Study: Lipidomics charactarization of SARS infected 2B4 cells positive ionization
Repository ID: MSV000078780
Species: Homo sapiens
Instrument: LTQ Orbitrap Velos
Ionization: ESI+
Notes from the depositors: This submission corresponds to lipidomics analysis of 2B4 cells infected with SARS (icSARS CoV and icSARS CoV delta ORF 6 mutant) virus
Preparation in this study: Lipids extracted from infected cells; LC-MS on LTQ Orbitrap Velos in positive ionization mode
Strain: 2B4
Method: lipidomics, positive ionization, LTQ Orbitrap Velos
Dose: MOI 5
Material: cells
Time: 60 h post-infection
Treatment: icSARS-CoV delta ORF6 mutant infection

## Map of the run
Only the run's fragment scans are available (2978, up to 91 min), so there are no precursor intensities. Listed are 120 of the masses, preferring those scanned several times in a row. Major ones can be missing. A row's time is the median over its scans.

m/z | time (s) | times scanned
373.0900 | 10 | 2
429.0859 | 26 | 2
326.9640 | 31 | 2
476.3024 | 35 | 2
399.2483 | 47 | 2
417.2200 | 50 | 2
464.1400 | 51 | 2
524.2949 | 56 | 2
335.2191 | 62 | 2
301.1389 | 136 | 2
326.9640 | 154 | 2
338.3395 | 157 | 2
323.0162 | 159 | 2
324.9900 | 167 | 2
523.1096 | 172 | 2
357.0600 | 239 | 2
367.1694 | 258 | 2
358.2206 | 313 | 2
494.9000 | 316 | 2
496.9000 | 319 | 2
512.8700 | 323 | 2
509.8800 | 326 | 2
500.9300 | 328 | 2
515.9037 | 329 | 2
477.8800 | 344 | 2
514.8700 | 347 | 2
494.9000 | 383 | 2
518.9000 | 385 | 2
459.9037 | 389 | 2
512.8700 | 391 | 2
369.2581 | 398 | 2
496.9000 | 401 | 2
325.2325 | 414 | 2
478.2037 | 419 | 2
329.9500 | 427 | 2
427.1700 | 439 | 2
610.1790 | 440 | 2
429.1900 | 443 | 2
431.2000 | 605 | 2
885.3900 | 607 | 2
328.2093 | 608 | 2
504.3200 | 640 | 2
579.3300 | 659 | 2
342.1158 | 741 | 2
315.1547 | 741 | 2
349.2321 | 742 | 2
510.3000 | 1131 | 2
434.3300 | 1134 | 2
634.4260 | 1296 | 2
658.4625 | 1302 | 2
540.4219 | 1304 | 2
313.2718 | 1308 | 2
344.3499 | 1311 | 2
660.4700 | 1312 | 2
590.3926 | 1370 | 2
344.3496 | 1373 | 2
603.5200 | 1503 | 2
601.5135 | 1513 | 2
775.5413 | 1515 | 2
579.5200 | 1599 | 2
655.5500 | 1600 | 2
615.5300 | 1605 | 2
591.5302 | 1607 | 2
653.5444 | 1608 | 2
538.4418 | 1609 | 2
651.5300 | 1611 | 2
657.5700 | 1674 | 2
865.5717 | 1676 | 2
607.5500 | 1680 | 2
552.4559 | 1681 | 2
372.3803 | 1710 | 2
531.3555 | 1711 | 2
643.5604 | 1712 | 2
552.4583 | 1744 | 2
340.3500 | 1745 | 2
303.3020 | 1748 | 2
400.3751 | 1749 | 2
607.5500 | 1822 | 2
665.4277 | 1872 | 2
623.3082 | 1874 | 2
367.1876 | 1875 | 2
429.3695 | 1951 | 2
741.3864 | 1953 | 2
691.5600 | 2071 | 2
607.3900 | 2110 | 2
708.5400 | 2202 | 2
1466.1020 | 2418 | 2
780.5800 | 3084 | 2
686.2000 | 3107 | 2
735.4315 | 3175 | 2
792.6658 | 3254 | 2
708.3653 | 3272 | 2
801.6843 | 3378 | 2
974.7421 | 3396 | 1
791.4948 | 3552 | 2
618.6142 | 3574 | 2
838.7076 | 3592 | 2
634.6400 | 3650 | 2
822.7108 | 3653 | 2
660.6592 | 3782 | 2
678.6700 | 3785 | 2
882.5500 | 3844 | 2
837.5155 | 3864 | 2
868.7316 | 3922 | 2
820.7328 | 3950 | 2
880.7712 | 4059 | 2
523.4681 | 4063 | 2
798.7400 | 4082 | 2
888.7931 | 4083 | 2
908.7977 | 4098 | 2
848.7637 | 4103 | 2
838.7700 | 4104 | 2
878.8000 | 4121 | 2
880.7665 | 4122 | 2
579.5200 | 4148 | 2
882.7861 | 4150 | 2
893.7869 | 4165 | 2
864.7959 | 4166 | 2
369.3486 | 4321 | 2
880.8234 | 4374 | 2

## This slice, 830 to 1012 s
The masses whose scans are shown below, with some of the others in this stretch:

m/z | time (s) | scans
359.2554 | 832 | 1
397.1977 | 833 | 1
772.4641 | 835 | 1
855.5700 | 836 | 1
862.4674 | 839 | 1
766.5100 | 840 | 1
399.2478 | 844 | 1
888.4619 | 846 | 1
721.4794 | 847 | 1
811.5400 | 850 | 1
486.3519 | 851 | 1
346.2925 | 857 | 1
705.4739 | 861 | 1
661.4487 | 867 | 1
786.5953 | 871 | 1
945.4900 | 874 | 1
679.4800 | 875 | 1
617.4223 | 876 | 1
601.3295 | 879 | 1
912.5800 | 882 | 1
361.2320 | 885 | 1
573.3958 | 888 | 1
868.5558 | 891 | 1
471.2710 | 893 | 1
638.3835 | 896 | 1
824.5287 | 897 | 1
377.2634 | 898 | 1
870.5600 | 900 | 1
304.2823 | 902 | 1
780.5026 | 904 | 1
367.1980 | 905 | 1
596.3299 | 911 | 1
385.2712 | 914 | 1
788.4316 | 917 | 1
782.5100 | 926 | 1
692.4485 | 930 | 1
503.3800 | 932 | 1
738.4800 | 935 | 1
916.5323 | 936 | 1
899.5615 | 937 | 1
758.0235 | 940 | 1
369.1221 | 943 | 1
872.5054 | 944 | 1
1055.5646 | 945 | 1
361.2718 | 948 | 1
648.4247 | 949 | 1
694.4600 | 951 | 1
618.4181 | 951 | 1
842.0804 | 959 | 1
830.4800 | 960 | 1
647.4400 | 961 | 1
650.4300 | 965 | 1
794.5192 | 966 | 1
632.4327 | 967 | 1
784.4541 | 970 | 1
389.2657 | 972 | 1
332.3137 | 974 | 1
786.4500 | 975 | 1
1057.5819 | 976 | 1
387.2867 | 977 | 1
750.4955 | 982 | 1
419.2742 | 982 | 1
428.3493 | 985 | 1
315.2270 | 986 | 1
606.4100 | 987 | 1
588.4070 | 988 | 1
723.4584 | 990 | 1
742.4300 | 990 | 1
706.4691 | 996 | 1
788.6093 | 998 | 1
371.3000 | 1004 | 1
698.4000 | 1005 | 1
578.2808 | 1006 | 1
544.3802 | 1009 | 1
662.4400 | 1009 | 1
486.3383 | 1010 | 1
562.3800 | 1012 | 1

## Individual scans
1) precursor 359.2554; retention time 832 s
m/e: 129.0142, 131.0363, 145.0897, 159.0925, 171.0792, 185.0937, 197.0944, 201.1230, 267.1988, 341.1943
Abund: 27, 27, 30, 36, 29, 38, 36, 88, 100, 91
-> Best ion formula, uncertain: C23H35O3+. Some main peaks are unassigned, so the spectrum may be mixed.

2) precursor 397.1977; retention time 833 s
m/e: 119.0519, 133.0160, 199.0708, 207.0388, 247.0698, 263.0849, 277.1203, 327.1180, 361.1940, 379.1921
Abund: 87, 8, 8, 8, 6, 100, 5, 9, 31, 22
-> Composition C24H29O5+; not identified further. A better scan would help confirm this. Some main peaks are unassigned, so the spectrum may be mixed.

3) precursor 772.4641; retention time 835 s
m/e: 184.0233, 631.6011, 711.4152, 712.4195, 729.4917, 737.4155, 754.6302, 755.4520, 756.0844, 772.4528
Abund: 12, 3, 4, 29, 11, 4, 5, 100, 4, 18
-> Best ion formula, uncertain: C36H70NO16+. A better scan would help confirm this. Some main peaks are unassigned, so the spectrum may be mixed.

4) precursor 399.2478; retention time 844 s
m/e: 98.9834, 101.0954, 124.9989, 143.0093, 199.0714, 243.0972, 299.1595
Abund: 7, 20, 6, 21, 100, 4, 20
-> [M+H]+ of Tri(butoxyethyl)phosphate (C18H39O7P); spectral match. O(CCOCCCC)P(=O)(OCCOCCCC)OCCOCCCC. Belongs to Organic acids and derivatives / Organic phosphoric acids and derivatives.
Fragment ions:
- 299.1595 C12H28O6P+ (piece *OP(=O)(OCCOCCCC)OCCOCCCC)
- 243.0972 C8H20O6P+ (loss of C10H20O)
- 199.0714 C6H16O5P+
- 143.0093 C2H8O5P+
- 124.9989 C2H6O4P+
- 101.0954 C6H13O+ (piece *CCOCCCC)
- 98.9834 H4O4P+

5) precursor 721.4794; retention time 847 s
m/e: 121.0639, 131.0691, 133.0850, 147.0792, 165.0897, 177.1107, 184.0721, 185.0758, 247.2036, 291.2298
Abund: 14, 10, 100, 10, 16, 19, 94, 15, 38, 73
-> Fragments with one fitting formula: 133.0850 C6H13O3+, 131.0691 C6H11O3+, 121.0639 C8H9O+. Possible markers: 133.0850 (polyethylene glycol unit).

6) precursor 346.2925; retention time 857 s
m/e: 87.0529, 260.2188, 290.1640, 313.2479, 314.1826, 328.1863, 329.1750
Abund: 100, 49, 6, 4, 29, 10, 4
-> Best ion formula, uncertain: C19H40NO4+. A better scan would help confirm this.

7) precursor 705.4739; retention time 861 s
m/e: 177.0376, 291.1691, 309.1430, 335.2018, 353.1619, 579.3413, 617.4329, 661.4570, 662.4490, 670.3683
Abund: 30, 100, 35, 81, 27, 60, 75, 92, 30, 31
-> Best ion formula, uncertain: C37H69O12+. A better scan would help confirm this. Some main peaks are unassigned, so the spectrum may be mixed.

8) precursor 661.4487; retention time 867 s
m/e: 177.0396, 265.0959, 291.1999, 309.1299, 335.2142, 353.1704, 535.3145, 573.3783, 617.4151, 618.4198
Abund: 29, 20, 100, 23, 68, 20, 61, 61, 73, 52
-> Best ion formula, uncertain: C35H65O11+. A better scan would help confirm this. Some main peaks are unassigned, so the spectrum may be mixed.

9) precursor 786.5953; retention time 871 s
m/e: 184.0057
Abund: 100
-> Best ion formula, uncertain: C44H85NO8P+. Confidence 0.76.

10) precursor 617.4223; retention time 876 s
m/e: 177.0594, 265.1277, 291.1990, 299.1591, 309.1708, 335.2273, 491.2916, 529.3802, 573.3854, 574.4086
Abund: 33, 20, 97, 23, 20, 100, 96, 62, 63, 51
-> Composition C33H61O10+; not identified further. A better scan would help confirm this. Some main peaks are unassigned, so the spectrum may be mixed.

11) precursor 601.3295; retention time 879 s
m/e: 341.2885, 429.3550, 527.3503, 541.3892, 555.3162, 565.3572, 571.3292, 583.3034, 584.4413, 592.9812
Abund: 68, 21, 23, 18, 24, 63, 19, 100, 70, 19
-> Composition C27H54O12P+; not identified further. A better scan would help confirm this. Some main peaks are unassigned, so the spectrum may be mixed.

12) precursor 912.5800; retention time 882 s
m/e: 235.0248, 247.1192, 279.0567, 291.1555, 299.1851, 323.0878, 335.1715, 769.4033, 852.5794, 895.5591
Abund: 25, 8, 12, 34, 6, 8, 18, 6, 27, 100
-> Best ion formula, uncertain: C45H86NO17+. A better scan would help confirm this. Confidence 0.77.
Fragment ions:
- 895.5591 C45H83O17+ (loss of NH3)
- 335.1715 C18H25NO5+•
- 323.0878 C19H15O5+
- 279.0567 C9H13NO9+•

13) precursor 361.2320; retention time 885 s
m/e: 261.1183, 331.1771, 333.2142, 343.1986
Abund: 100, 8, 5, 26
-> Best ion formula, uncertain: C20H34NaO4+. Another ion of the same compound would help confirm this. Some main peaks are unassigned, so the spectrum may be mixed.

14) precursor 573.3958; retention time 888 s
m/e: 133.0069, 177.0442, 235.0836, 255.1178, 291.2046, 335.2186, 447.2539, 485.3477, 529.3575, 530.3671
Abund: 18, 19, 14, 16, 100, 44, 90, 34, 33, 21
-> Best ion formula, uncertain: C31H57O9+. A better scan would help confirm this. Some main peaks are unassigned, so the spectrum may be mixed.

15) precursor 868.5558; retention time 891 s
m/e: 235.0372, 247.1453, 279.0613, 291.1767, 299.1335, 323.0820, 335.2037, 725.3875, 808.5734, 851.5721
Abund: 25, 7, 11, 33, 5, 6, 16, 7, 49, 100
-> Composition C43H82NO16+; not identified further. A better scan would help confirm this.

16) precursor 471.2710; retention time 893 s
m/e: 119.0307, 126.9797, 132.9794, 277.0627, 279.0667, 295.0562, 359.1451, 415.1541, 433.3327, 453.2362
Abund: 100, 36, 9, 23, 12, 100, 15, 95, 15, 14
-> Best ion formula, uncertain: C28H39O6+. Some main peaks are unassigned, so the spectrum may be mixed.

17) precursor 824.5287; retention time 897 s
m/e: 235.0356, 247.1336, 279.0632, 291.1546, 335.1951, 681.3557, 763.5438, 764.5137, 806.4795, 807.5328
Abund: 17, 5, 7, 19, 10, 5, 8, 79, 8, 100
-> Best ion formula, uncertain: C41H78NO15+. A better scan would help confirm this.

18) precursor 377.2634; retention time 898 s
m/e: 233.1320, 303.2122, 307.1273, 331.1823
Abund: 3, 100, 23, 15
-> Best ion formula, uncertain: C21H38NaO4+. A better scan would help confirm this. Some main peaks are unassigned, so the spectrum may be mixed.

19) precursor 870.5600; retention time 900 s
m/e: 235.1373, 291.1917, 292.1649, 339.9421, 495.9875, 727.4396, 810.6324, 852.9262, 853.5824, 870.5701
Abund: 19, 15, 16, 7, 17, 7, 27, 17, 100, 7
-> Best ion formula, uncertain: C43H82NO16+. What was isolated is the M+2 isotope of that ion.

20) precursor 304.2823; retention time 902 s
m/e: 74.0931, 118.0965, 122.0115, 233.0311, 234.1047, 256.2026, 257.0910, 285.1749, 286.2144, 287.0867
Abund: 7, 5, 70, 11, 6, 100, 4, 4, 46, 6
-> Composition C17H38NO3+; not identified further. A better scan would help confirm this.

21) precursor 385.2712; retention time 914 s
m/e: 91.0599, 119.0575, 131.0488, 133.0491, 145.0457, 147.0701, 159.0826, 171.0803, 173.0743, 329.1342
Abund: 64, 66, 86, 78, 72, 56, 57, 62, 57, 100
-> Best ion formula, uncertain: C25H37O3+. Some main peaks are unassigned, so the spectrum may be mixed.

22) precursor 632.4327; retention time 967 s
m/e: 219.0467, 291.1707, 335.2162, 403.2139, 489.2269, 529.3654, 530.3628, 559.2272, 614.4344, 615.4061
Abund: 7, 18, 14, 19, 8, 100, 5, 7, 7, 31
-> Best ion formula, uncertain: C33H62NO10+. A better scan would help confirm this.

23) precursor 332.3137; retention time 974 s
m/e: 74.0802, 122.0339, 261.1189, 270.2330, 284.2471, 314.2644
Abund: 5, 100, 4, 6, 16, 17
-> Composition C19H42NO3+; not identified further. A better scan would help confirm this. Some main peaks are unassigned, so the spectrum may be mixed.

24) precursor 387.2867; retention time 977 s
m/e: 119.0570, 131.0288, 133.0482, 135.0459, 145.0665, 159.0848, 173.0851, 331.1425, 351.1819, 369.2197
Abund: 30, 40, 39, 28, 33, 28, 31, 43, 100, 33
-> Composition C25H39O3+; not identified further. A better scan would help confirm this. Some main peaks are unassigned, so the spectrum may be mixed.

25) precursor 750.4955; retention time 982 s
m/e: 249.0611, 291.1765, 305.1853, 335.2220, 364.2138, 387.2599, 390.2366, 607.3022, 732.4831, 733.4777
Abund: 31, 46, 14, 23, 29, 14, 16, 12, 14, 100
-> Best ion formula, uncertain: C38H72NO13+. A better scan would help confirm this.

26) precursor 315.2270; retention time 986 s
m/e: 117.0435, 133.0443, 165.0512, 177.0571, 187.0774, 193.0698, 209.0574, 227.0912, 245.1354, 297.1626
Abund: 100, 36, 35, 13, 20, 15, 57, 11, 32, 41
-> Unknown.

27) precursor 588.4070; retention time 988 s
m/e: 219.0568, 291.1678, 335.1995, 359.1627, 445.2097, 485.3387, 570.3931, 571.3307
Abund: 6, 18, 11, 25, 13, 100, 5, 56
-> Best ion formula, uncertain: C31H58NO9+. A better scan would help confirm this.

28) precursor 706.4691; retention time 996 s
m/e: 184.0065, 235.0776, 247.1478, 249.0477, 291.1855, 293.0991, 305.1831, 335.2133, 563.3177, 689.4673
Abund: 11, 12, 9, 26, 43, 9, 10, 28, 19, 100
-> Best ion formula, uncertain: C36H68NO12+. A better scan would help confirm this.

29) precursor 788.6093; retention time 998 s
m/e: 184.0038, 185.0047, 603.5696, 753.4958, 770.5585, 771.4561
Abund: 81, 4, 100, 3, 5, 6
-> Best ion formula, uncertain: C44H87NO8P+. A better scan would help confirm this. Confidence 0.79.

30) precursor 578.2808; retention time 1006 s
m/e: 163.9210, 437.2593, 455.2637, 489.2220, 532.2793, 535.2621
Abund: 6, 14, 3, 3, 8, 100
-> Best ion formula, uncertain: C28H46NNaO8P+.
Fragment ions:
- 535.2621 C26H43NNaO7P+•

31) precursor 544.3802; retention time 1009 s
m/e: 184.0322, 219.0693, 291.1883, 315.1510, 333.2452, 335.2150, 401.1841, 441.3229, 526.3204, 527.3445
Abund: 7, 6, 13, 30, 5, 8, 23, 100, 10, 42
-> Best ion formula, uncertain: C29H54NO8+. A better scan would help confirm this.

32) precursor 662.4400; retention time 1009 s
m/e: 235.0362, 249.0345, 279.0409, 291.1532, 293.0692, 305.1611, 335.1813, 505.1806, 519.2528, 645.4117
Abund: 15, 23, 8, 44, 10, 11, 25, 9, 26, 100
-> Best ion formula, uncertain: C34H64NO11+. A better scan would help confirm this.

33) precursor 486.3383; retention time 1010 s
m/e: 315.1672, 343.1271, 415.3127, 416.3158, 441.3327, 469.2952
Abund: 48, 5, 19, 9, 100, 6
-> Best ion formula, uncertain: C26H48NO7+. A better scan would help confirm this. Some main peaks are unassigned, so the spectrum may be mixed.

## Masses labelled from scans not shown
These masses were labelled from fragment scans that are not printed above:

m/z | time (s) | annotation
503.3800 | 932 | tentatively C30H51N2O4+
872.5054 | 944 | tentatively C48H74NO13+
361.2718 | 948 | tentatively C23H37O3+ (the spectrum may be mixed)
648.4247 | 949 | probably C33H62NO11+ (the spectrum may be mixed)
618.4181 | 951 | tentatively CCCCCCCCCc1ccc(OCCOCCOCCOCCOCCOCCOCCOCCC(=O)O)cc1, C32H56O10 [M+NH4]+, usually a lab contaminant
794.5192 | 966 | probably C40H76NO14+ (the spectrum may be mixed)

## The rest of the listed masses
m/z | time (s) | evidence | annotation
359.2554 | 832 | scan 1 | tentatively C23H35O3+ (the spectrum may be mixed)
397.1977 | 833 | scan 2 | probably C24H29O5+ (the spectrum may be mixed)
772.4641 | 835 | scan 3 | tentatively C36H70NO16+ (the spectrum may be mixed)
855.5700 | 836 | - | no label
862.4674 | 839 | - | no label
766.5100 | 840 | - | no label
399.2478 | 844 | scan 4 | putatively Tri(butoxyethyl)phosphate, C18H39O7P [M+H]+, usually a lab contaminant
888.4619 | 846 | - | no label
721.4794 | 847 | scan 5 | no label
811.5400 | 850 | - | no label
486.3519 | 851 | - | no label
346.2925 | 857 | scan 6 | tentatively C19H40NO4+
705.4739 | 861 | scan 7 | tentatively C37H69O12+ (the spectrum may be mixed)
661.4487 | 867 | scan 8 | tentatively C35H65O11+ (the spectrum may be mixed)
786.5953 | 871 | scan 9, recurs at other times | tentatively C44H85NO8P+ (perhaps background, or a peak's tail)
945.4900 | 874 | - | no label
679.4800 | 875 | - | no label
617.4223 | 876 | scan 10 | probably C33H61O10+ (the spectrum may be mixed)
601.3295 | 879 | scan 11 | probably C27H54O12P+ (the spectrum may be mixed)
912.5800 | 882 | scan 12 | tentatively C45H86NO17+
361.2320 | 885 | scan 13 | tentatively C20H34NaO4+ (the spectrum may be mixed)
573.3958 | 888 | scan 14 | tentatively C31H57O9+ (the spectrum may be mixed)
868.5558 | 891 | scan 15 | probably C43H82NO16+
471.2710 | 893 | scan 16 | tentatively C28H39O6+ (the spectrum may be mixed)
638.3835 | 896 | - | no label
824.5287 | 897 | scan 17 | tentatively C41H78NO15+
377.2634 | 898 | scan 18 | tentatively C21H38NaO4+ (the spectrum may be mixed)
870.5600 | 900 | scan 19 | perhaps an isotope peak of C43H82NO16+
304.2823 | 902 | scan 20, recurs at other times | probably C17H38NO3+ (perhaps background, or a peak's tail)
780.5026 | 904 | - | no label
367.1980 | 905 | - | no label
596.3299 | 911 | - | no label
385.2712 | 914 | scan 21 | tentatively C25H37O3+ (the spectrum may be mixed)
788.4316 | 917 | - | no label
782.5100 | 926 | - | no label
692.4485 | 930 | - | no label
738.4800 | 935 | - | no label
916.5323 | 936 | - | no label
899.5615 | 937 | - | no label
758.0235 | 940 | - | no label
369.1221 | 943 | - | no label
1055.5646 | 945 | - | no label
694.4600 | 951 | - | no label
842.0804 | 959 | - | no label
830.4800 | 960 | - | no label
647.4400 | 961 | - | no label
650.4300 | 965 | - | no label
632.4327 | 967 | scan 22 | tentatively C33H62NO10+
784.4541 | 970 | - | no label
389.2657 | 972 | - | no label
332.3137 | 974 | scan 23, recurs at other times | probably C19H42NO3+ (the spectrum may be mixed) (perhaps background, or a peak's tail)
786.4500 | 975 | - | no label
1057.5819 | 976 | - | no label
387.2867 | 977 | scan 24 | probably C25H39O3+ (the spectrum may be mixed)
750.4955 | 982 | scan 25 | tentatively C38H72NO13+
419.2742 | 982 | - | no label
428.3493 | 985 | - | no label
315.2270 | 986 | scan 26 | no label
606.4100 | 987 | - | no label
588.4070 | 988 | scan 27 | tentatively C31H58NO9+
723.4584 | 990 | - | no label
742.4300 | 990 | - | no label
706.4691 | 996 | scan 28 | tentatively C36H68NO12+
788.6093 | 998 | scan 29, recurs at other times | tentatively C44H87NO8P+ (perhaps background, or a peak's tail)
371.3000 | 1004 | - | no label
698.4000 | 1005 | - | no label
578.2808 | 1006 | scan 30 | tentatively C28H46NNaO8P+
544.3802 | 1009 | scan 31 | tentatively C29H54NO8+
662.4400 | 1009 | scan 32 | tentatively C34H64NO11+
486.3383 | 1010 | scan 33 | tentatively C26H48NO7+ (the spectrum may be mixed)
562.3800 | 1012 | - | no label